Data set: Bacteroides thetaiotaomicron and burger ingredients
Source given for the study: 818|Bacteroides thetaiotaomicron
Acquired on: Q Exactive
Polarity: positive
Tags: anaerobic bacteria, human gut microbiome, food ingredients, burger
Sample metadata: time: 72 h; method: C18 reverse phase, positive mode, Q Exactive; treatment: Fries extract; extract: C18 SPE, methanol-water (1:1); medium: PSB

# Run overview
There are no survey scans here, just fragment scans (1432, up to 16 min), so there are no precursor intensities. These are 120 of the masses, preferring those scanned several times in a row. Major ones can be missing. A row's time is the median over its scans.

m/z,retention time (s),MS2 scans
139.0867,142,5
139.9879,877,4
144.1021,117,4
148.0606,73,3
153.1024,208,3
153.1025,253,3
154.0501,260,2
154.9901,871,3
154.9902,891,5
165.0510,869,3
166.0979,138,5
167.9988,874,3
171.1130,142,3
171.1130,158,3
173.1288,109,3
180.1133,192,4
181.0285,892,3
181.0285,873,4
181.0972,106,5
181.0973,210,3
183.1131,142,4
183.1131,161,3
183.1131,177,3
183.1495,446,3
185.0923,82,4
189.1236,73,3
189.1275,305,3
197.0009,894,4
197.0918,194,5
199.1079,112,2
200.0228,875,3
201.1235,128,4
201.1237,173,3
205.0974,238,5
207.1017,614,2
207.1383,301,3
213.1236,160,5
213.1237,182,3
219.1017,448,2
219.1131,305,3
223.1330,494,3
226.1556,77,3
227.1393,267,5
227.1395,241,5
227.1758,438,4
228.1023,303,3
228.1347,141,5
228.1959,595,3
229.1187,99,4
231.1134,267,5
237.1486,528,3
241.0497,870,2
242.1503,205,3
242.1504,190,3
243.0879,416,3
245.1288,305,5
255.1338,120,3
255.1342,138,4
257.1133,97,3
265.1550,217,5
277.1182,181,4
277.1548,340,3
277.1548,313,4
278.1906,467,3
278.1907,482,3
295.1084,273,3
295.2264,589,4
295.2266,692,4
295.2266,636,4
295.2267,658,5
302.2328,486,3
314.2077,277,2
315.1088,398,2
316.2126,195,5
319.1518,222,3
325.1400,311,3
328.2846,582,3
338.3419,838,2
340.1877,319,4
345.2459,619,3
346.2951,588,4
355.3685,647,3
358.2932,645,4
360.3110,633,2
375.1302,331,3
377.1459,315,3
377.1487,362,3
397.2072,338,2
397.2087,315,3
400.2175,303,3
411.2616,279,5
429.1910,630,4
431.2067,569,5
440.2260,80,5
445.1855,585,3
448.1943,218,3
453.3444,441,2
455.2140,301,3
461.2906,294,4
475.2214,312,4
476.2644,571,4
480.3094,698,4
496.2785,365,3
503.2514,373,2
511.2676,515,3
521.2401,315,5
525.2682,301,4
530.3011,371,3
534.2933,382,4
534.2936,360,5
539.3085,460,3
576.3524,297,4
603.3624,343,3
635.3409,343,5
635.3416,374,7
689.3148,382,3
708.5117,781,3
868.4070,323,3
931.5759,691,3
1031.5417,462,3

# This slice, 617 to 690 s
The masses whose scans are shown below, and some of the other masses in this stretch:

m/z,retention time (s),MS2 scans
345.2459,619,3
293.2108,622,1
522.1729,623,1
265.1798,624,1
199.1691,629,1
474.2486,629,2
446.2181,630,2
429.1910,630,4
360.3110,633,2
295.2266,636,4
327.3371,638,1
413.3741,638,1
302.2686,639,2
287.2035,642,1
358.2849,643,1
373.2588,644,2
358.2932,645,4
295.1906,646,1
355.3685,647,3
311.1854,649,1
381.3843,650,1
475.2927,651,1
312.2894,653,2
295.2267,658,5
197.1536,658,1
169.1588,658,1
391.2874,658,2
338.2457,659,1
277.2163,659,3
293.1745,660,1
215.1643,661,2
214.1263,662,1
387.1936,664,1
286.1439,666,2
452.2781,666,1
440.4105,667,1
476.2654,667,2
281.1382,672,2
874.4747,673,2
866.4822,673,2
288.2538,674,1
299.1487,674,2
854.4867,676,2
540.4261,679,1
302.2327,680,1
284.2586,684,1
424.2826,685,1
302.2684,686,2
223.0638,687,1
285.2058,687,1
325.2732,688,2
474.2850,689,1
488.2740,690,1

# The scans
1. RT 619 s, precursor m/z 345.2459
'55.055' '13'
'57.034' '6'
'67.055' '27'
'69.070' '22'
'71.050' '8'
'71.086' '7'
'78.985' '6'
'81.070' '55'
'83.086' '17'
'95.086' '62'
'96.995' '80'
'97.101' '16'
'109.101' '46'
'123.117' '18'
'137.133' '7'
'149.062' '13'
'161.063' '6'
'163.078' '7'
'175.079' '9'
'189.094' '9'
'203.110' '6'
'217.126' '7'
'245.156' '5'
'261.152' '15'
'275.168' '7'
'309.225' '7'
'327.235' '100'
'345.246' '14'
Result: Neutral losses: H2O to 327.235. Tentative formulas, best first: C19H37O3S+ 0.73. If C19H37O3S+: peaks explained: 327.235 C19H35O2S+, 309.225 C19H33OS+, 275.168 C14H27O3S+, 261.152 C13H25O3S+, 245.156 C13H25O2S+, 217.126 C11H21O2S+, 203.110 C10H19O2S+, 189.094 C9H17O2S+, 175.079 C8H15O2S+, 163.078 C7H15O2S+, 161.063 C7H13O2S+, 149.062 C6H13O2S+, 137.133 C10H17+, 123.117 C9H15+, 109.101 C8H13+, 97.101 C7H13+, 96.995 CH5O3S+, 95.086 C7H11+, 83.086 C6H11+, 81.070 C6H9+, 78.985 CH3O2S+, 71.086 C5H11+, 71.050 C4H7O+, 69.070 C5H9+, 67.055 C5H7+, 57.034 C3H5O+, 55.055 C4H7+. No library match.

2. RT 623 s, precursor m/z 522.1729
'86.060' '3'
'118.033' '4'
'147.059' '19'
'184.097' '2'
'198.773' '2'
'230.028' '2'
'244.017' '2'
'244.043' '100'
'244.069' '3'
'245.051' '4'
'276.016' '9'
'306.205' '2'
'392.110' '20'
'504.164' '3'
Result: Tentative formulas, best first: C24H32N3O6S2+ 0.20. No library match.

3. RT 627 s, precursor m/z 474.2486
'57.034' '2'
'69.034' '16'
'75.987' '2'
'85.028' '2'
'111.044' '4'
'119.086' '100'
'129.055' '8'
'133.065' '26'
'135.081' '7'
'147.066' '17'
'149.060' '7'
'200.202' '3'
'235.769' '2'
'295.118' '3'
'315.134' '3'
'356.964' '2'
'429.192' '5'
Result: Tentative formulas, best first: C26H36NO7+ 0.81. If C26H36NO7+: peaks explained: 429.192 C24H29O7+, 149.060 C9H9O2+, 147.066 C6H11O4+, 135.081 C9H11O+, 133.065 C9H9O+, 129.055 C6H9O3+, 119.086 C9H11+, 111.044 C6H7O2+, 69.034 C4H5O+. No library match.

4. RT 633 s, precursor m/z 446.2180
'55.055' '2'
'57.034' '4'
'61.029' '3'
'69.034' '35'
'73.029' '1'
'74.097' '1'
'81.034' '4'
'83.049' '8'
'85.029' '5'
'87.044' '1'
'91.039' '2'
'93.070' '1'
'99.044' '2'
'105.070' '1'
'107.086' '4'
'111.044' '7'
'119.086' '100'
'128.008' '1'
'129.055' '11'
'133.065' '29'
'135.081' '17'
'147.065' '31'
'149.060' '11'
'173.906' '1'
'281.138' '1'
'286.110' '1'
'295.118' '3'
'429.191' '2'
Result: Tentative composition C24H32NO7+. This ion alone may not settle the call.
Fragment ions:
- 57.034 C3H5O+
- 69.034 C4H5O+
- 83.049 C5H7O+
- 85.029 C4H5O2+
- 107.086 C8H11+
- 111.044 C6H7O2+
- 119.086 C9H11+
- 129.055 C6H9O3+
- 133.065 C9H9O+
- 135.081 C9H11O+
- 147.065 C6H11O4+
- 149.060 C9H9O2+

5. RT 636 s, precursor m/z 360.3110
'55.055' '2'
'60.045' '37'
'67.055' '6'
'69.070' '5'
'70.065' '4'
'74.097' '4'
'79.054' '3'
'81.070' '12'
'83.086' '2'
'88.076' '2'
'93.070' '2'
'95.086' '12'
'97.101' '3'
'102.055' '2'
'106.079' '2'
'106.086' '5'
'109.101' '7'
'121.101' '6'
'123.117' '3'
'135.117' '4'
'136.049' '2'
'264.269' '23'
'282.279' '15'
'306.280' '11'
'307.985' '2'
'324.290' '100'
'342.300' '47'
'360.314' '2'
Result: C20H42NO4+; most likely C20H41NO4 as [M+H]+. No structure assigned.
Fragment ions:
- 60.045 C2H6NO+
- 67.055 C5H7+
- 69.070 C5H9+
- 81.070 C6H9+
- 95.086 C7H11+
- 106.086 C4H12NO2+
- 109.101 C8H13+
- 121.101 C9H13+
- 264.269 C18H34N+
- 282.279 C18H36NO+ (loss of C2H6O3)
- 306.280 C20H36NO+ (loss of 3 H2O)
- 324.290 C20H38NO2+ (loss of 2 H2O)
- 342.300 C20H40NO3+ (loss of H2O)
- 360.314 C20H42NO4+ (precursor)

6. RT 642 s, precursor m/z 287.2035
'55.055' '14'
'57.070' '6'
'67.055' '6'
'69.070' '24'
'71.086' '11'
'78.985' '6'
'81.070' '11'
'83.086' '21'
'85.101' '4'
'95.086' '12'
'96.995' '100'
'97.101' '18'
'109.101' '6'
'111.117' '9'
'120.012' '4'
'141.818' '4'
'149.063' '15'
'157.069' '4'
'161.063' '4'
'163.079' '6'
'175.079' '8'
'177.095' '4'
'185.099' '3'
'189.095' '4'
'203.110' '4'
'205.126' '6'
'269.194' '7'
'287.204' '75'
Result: Fragments with one fitting formula: 111.117 C8H15+, 109.101 C8H13+, 97.101 C7H13+, 95.086 C7H11+, 83.086 C6H11+, 81.070 C6H9+, 71.086 C5H11+, 69.070 C5H9+, 67.055 C5H7+, 57.070 C4H9+, 55.055 C4H7+. No confident formula. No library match.

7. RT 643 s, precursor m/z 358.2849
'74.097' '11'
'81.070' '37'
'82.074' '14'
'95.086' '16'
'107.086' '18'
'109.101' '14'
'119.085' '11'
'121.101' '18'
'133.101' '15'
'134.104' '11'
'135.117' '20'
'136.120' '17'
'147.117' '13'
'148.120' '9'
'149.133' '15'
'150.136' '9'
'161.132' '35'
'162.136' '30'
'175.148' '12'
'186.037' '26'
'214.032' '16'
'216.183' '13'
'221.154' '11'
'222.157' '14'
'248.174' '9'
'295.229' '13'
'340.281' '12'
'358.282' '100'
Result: Fragments with one fitting formula: 161.132 C12H17+, 149.133 C11H17+, 147.117 C11H15+, 135.117 C10H15+, 133.101 C10H13+, 121.101 C9H13+, 119.085 C9H11+, 109.101 C8H13+, 107.086 C8H11+, 95.086 C7H11+, 81.070 C6H9+, 74.097 C4H12N+. No confident formula. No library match.

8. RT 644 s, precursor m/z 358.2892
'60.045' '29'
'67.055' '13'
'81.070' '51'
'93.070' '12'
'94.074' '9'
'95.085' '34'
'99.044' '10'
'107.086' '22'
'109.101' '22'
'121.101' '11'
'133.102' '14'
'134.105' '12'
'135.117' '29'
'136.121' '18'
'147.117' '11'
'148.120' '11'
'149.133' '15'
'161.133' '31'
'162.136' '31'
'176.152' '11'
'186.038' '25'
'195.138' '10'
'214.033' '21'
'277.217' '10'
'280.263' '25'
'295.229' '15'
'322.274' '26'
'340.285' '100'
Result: Fragments with one fitting formula: 149.133 C11H17+, 147.117 C11H15+, 135.117 C10H15+, 133.102 C10H13+, 121.101 C9H13+, 109.101 C8H13+, 107.086 C8H11+, 99.044 C5H7O2+, 95.085 C7H11+, 93.070 C7H9+, 81.070 C6H9+, 67.055 C5H7+, 60.045 C2H6NO+. No confident formula. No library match.

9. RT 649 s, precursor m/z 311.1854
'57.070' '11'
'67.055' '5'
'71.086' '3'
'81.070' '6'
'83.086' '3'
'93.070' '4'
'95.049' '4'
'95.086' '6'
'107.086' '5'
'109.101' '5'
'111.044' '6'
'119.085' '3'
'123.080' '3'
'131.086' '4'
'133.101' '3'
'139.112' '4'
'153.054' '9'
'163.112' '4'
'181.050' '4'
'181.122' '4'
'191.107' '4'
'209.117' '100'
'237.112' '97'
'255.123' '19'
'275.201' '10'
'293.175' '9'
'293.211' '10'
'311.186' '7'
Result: C17H27O5+; most likely C17H26O5 as [M+H]+. No structure assigned.
Fragment ions:
- 57.070 C4H9+
- 67.055 C5H7+
- 81.070 C6H9+
- 95.049 C6H7O+
- 95.086 C7H11+
- 107.086 C8H11+
- 109.101 C8H13+
- 111.044 C6H7O2+
- 131.086 C10H11+
- 153.054 C8H9O3+
- 181.050 C9H9O4+
- 181.122 C11H17O2+
- 209.117 C12H17O3+
- 237.112 C13H17O4+ (loss of C4H10O)
- 255.123 C13H19O5+ (loss of C4H8)
- 293.175 C17H25O4+ (loss of H2O)
- 311.186 C17H27O5+ (precursor)

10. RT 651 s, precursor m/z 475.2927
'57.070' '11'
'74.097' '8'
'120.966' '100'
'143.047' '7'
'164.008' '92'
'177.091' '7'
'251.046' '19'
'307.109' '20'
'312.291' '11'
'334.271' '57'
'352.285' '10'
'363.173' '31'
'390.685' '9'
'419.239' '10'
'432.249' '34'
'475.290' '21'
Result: The ion is C21H45N2NaO6P+.
Fragment ions:
- 57.070 C4H9+
- 74.097 C4H12N+
- 164.008 C2H8NNaO4P+
- 177.091 C11H13O2+
- 312.291 C19H38NO2+
- 334.271 C19H37NNaO2+
- 432.249 C19H40NNaO6P+ (loss of C2H5N)
- 475.290 C21H45N2NaO6P+ (precursor)

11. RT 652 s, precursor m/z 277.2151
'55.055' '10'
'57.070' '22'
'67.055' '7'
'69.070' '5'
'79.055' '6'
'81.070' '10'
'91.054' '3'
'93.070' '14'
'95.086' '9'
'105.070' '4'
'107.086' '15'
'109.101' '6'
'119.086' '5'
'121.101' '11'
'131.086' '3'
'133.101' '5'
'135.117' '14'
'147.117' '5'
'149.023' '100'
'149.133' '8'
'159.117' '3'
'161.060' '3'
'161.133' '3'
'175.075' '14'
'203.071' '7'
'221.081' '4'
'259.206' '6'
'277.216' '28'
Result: The ion is C18H29O2+.

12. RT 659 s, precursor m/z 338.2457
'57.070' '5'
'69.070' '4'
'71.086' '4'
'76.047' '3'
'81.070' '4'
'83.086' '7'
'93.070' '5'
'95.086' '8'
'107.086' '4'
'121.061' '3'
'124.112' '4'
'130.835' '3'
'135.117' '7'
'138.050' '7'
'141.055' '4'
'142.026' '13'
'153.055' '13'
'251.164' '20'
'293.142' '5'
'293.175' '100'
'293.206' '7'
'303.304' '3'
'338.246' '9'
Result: Fragments with one fitting formula: 153.055 C8H9O3+, 135.117 C10H15+, 95.086 C7H11+, 83.086 C6H11+. No confident formula. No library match.

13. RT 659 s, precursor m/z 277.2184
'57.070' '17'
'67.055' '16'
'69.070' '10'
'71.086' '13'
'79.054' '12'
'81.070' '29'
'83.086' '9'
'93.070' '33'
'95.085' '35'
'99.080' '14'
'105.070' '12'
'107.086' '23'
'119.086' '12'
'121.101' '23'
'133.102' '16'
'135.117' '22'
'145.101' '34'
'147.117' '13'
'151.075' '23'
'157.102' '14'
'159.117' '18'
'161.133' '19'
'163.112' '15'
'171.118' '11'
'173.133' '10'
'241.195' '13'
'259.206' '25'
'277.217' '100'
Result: Fragments with one fitting formula: 173.133 C13H17+, 163.112 C11H15O+, 161.133 C12H17+, 159.117 C12H15+, 147.117 C11H15+, 145.101 C11H13+, 133.102 C10H13+, 83.086 C6H11+, 81.070 C6H9+, 79.054 C6H7+, 71.086 C5H11+, 69.070 C5H9+, 67.055 C5H7+, 57.070 C4H9+. No confident formula. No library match.

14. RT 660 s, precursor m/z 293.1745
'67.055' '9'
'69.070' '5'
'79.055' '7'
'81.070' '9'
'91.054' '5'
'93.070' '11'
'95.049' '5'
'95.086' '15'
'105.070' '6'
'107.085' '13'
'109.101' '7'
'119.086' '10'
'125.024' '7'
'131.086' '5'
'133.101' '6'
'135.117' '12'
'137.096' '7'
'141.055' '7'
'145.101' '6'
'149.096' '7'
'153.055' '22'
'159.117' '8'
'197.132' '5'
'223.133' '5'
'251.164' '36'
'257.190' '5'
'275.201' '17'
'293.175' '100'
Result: Tentative composition C17H25O4+.
Fragment ions:
- 67.055 C5H7+
- 69.070 C5H9+
- 79.055 C6H7+
- 81.070 C6H9+
- 91.054 C7H7+
- 93.070 C7H9+
- 95.049 C6H7O+
- 95.086 C7H11+
- 105.070 C8H9+
- 107.085 C8H11+
- 109.101 C8H13+
- 119.086 C9H11+
- 125.024 C6H5O3+
- 131.086 C10H11+
- 133.101 C10H13+
- 135.117 C10H15+
- 137.096 C9H13O+
- 141.055 C7H9O3+
- 145.101 C11H13+
- 149.096 C10H13O+
- 153.055 C8H9O3+
- 159.117 C12H15+
- 197.132 C15H17+
- 223.133 C13H19O3+ (loss of C4H6O)
- 251.164 C15H23O3+ (loss of C2H2O)
- 293.175 C17H25O4+ (precursor)

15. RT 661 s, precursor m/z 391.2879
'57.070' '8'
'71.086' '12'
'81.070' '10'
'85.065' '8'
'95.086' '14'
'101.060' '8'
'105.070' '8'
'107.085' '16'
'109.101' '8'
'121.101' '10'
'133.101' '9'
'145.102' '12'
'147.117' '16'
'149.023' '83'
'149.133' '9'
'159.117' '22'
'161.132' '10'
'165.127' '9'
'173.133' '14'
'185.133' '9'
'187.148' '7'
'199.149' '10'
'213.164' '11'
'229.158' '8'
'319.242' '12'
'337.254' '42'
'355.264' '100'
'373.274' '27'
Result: Fragments with one fitting formula: 173.133 C13H17+, 165.127 C11H17O+, 161.132 C12H17+, 159.117 C12H15+, 149.133 C11H17+, 147.117 C11H15+, 145.102 C11H13+, 133.101 C10H13+, 121.101 C9H13+, 109.101 C8H13+, 107.085 C8H11+, 105.070 C8H9+, 101.060 C5H9O2+, 95.086 C7H11+, 85.065 C5H9O+, 81.070 C6H9+, 71.086 C5H11+, 57.070 C4H9+. No confident formula. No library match.

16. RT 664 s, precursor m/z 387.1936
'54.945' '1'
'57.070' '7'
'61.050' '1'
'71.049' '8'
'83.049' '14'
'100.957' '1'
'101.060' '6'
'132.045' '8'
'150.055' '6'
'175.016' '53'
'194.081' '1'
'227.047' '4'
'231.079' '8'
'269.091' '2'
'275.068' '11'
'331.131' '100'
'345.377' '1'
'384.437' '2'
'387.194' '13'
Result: Neutral losses: C4H8 to 331.131. Fragments with one fitting formula: 101.060 C5H9O2+, 83.049 C5H7O+, 71.049 C4H7O+, 57.070 C4H9+. No confident formula. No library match.

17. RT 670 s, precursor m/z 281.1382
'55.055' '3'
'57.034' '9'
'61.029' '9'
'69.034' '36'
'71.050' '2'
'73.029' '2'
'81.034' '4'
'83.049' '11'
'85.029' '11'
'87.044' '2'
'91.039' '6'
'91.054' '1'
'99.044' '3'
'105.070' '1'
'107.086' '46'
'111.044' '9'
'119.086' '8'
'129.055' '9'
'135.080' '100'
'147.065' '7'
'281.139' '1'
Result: The ion is C15H21O5+.
Possible structures for C15H22O6 [M+H-H2O]+ (probability):
- 27% Cc1ccc(C2OC(CO)C(O)C(C(O)CO)O2)cc1C
- 9% Cc1ccc(C2OCC(O)C(C(O)C(O)CO)O2)cc1C
- 7% Cc1ccc(C2OCC(O)C(C(O)C(O)CO)O2)c(C)c1
- 57% none of these
Fragment ions:
- 57.034 C3H5O+
- 61.029 C2H5O2+
- 69.034 C4H5O+
- 81.034 C5H5O+
- 83.049 C5H7O+
- 85.029 C4H5O2+
- 91.039 C3H7O3+
- 107.086 C8H11+
- 111.044 C6H7O2+
- 119.086 C9H11+
- 129.055 C6H9O3+
- 135.080 C9H11O+
- 147.065 C6H11O4+
- 281.139 C15H21O5+ (precursor)

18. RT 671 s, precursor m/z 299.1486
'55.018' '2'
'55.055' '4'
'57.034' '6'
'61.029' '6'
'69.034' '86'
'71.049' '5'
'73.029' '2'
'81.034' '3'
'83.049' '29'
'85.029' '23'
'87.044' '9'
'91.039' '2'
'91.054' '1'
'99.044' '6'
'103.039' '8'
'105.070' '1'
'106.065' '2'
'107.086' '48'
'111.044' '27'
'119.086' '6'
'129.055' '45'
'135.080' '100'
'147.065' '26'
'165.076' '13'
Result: C15H23O6+; most likely C15H22O6 as [M+H]+. No structure assigned.
Possible structures for C15H22O6 [M+H]+ (probability):
- 14% Cc1ccc(C2OCC(O)C(C(O)C(O)CO)O2)cc1C
- 11% Cc1ccc(C2OC(CO)C(O)C(C(O)CO)O2)cc1C
- 5% Cc1ccc(C2OCC(O)C(C(O)C(O)CO)O2)c(C)c1
- 70% none of these
Fragment ions:
- 57.034 C3H5O+
- 61.029 C2H5O2+
- 69.034 C4H5O+
- 71.049 C4H7O+
- 83.049 C5H7O+
- 85.029 C4H5O2+
- 87.044 C4H7O2+
- 99.044 C5H7O2+
- 103.039 C4H7O3+
- 107.086 C8H11+
- 111.044 C6H7O2+
- 119.086 C9H11+
- 129.055 C6H9O3+
- 135.080 C9H11O+
- 147.065 C6H11O4+
- 165.076 C6H13O5+

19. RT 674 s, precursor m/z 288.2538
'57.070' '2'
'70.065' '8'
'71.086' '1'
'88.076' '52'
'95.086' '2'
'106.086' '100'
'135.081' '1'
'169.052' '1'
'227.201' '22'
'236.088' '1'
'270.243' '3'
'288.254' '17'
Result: Level 2: Lauryl diethanolamide | C16H33NO3 | [M+H]+ | CCCCCCCCCCCC(=O)N(CCO)CCO Chain, branch and double-bond positions are not determined.
Fragment ions:
- 57.070 C4H9+
- 70.065 C4H8N+
- 71.086 C5H11+
- 88.076 C4H10NO+
- 95.086 C7H11+
- 106.086 C4H12NO2+
- 227.201 C14H27O2+ (loss of C2H7NO)
- 270.243 C16H32NO2+ (loss of H2O)
- 288.254 C16H34NO3+ (precursor)

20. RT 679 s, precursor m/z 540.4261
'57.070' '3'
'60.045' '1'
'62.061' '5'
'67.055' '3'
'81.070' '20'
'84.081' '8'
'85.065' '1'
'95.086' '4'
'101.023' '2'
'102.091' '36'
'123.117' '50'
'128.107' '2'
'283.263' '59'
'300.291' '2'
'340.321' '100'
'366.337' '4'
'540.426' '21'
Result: The ion is C31H58NO6+. Class: Fatty Acyls.
Fragment ions:
- 62.061 C2H8NO+
- 81.070 C6H9+
- 84.081 C5H10N+
- 95.086 C7H11+
- 102.091 C5H12NO+
- 123.117 C9H15+
- 283.263 C18H35O2+
- 340.321 C21H42NO2+
- 540.426 C31H58NO6+ (precursor)

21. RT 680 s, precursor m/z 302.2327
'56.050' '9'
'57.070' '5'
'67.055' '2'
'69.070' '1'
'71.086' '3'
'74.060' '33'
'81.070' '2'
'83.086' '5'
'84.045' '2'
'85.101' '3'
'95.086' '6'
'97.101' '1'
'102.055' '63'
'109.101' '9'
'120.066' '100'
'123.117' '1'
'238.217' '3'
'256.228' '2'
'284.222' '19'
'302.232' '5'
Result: C16H32NO4+; most likely C16H31NO4 as [M+H]+. No structure assigned. Class: Carboxylic acids and derivatives.
Possible structures for C16H31NO4 [M+H]+ (probability):
- 21% Thr-C12:0, CCCCCCCCCCCC(=O)NC(C(=O)O)C(C)O
- 79% none of these
Fragment ions:
- 56.050 C3H6N+
- 57.070 C4H9+
- 74.060 C3H8NO+
- 83.086 C6H11+
- 95.086 C7H11+
- 102.055 C4H8NO2+
- 109.101 C8H13+
- 120.066 C4H10NO3+
- 284.222 C16H30NO3+ (loss of H2O)
- 302.232 C16H32NO4+ (precursor)

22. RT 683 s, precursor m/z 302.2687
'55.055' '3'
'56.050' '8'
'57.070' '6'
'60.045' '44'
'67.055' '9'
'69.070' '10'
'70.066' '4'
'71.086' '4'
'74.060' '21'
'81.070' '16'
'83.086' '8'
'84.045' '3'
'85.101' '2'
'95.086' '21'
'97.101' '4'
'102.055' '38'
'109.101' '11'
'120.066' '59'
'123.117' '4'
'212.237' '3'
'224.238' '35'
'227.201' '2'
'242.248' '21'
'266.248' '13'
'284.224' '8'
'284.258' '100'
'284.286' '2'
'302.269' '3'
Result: A weak lead: Cer 17:0;O2, C17H35NO3, [M+H]+.
Fragment ions:
- 56.050 C3H6N+
- 57.070 C4H9+
- 60.045 C2H6NO+
- 67.055 C5H7+
- 69.070 C5H9+
- 70.066 C4H8N+
- 74.060 C3H8NO+
- 81.070 C6H9+
- 83.086 C6H11+
- 95.086 C7H11+
- 97.101 C7H13+
- 102.055 C4H8NO2+
- 109.101 C8H13+
- 120.066 C4H10NO3+
- 224.238 C15H30N+ (loss of C2H6O3)
- 242.248 C15H32NO+ (loss of C2H4O2)
- 266.248 C17H32NO+ (loss of 2 H2O)
- 284.258 C17H34NO2+ (loss of H2O)
- 302.269 C17H36NO3+ (precursor)

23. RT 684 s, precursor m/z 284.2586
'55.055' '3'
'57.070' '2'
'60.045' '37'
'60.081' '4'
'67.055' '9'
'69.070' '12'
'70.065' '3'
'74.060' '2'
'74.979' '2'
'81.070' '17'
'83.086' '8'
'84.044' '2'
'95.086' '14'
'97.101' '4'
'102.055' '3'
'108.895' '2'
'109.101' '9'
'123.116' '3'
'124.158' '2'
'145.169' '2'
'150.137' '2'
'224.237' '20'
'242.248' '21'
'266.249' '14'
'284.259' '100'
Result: Appears at about the same time as scan 22, and the two masses fit one molecule, C17H35NO3, as [M+H]+ there and [M+H-H2O]+ here. That would make the ion C17H34NO2+.
Fragment ions:
- 55.055 C4H7+
- 57.070 C4H9+
- 60.045 C2H6NO+
- 60.081 C3H10N+
- 67.055 C5H7+
- 69.070 C5H9+
- 70.065 C4H8N+
- 74.060 C3H8NO+
- 81.070 C6H9+
- 83.086 C6H11+
- 84.044 C4H6NO+
- 95.086 C7H11+
- 97.101 C7H13+
- 102.055 C4H8NO2+
- 109.101 C8H13+
- 123.116 C9H15+
- 224.237 C15H30N+ (loss of C2H4O2)
- 242.248 C15H32NO+ (loss of C2H2O)
- 266.249 C17H32NO+ (loss of H2O)
- 284.259 C17H34NO2+ (precursor)

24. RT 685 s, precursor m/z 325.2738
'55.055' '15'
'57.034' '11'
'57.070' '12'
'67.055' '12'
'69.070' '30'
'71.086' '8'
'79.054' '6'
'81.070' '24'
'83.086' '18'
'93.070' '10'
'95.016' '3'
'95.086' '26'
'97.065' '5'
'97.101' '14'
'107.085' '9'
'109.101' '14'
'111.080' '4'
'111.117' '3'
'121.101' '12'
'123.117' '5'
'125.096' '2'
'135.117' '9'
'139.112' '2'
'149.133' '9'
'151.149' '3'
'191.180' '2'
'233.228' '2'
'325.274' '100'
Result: C20H37O3+; most likely C20H38O4 as [M+H-H2O]+. No structure assigned. Class: Glycerolipids.
Fragment ions:
- 55.055 C4H7+
- 57.034 C3H5O+
- 57.070 C4H9+
- 67.055 C5H7+
- 69.070 C5H9+
- 71.086 C5H11+
- 79.054 C6H7+
- 81.070 C6H9+
- 83.086 C6H11+
- 93.070 C7H9+
- 95.086 C7H11+
- 97.065 C6H9O+
- 97.101 C7H13+
- 107.085 C8H11+
- 109.101 C8H13+
- 111.080 C7H11O+
- 111.117 C8H15+
- 121.101 C9H13+
- 123.117 C9H15+
- 125.096 C8H13O+
- 135.117 C10H15+
- 139.112 C9H15O+
- 149.133 C11H17+
- 151.149 C11H19+
- 191.180 C14H23+
- 325.274 C20H37O3+ (precursor)

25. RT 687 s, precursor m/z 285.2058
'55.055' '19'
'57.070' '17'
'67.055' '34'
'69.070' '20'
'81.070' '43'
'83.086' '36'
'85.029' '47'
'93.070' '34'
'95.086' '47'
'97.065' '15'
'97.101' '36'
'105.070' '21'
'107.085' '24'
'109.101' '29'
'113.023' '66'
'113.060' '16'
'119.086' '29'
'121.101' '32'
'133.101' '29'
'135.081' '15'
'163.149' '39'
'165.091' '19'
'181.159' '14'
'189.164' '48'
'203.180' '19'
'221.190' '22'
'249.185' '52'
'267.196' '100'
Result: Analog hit: Acaranoic acid | CCCCCCCCCCC1CC(C(=O)O)C(C)C(=O)O1 | [M+H]+ | delta -14.0157 | -CH2. Likely C16H28O4, observed as [M+H]+. The link is tentative.
Fragment ions:
- 55.055 C4H7+
- 57.070 C4H9+
- 67.055 C5H7+
- 69.070 C5H9+
- 81.070 C6H9+
- 83.086 C6H11+
- 93.070 C7H9+
- 95.086 C7H11+
- 97.101 C7H13+
- 105.070 C8H9+
- 107.085 C8H11+
- 109.101 C8H13+
- 119.086 C9H11+
- 121.101 C9H13+
- 133.101 C10H13+
- 189.164 C14H21+
- 203.180 C15H23+
- 221.190 C15H25O+ (loss of CH2O2 + H2O)
- 249.185 C16H25O2+ (loss of 2 H2O)
- 267.196 C16H27O3+ (loss of H2O)

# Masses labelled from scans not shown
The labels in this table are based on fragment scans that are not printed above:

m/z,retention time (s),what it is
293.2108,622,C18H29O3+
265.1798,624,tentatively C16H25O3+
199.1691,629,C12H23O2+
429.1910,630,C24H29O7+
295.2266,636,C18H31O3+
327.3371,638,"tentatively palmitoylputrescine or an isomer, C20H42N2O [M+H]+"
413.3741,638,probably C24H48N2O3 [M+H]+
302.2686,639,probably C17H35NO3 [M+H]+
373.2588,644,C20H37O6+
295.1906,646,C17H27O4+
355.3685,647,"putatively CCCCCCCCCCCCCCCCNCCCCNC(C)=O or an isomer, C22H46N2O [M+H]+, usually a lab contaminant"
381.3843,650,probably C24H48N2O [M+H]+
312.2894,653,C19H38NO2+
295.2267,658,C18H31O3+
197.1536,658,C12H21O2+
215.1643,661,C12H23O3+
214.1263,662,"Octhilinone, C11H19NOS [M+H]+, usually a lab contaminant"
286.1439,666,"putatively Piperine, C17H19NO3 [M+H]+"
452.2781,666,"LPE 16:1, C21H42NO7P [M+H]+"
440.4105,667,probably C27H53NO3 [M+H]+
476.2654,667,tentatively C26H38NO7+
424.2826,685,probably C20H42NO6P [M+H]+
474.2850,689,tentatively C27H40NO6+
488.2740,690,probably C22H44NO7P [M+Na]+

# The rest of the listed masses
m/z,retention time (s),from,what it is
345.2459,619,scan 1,not assigned
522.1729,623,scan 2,not assigned
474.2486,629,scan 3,not assigned
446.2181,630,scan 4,tentatively C24H32NO7+
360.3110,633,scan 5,probably C20H41NO4 [M+H]+
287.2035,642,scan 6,not assigned
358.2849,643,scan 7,not assigned
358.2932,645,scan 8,not assigned
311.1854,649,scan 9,probably C17H26O5 [M+H]+
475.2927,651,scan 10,C21H45N2NaO6P+
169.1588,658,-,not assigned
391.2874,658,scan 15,not assigned
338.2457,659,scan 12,not assigned
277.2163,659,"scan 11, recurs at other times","probably C18H29O2+ (perhaps background, or a peak's tail)"
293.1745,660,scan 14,tentatively C17H25O4+
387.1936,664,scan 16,not assigned
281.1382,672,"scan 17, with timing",probably [M+H-H2O]+ of the molecule that gives 299.1487 (C15H22O6)
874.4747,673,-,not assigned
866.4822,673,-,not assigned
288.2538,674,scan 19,"putatively Lauryl diethanolamide or an isomer, C16H33NO3 [M+H]+, usually a lab contaminant"
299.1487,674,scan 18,probably C15H22O6 [M+H]+
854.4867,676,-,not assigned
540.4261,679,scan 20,C31H58NO6+
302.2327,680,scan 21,probably C16H31NO4 [M+H]+
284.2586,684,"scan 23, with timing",probably [M+H-H2O]+ of the molecule that gives 302.2684 (tentatively Cer 17:0;O2)
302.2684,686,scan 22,"tentatively Cer 17:0;O2, C17H35NO3 [M+H]+"
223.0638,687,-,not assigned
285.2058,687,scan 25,probably C16H28O4 [M+H]+
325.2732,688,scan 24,probably C20H38O4 [M+H-H2O]+

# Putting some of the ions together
- At 674 s, 2 masses probably come from one molecule, C15H22O6: 299.1487 [M+H]+ and 281.1382 [M+H-H2O]+.
- At 686 s, 2 masses probably come from one molecule, tentatively Cer 17:0;O2 (C17H35NO3): 302.2684 [M+H]+ and 284.2586 [M+H-H2O]+.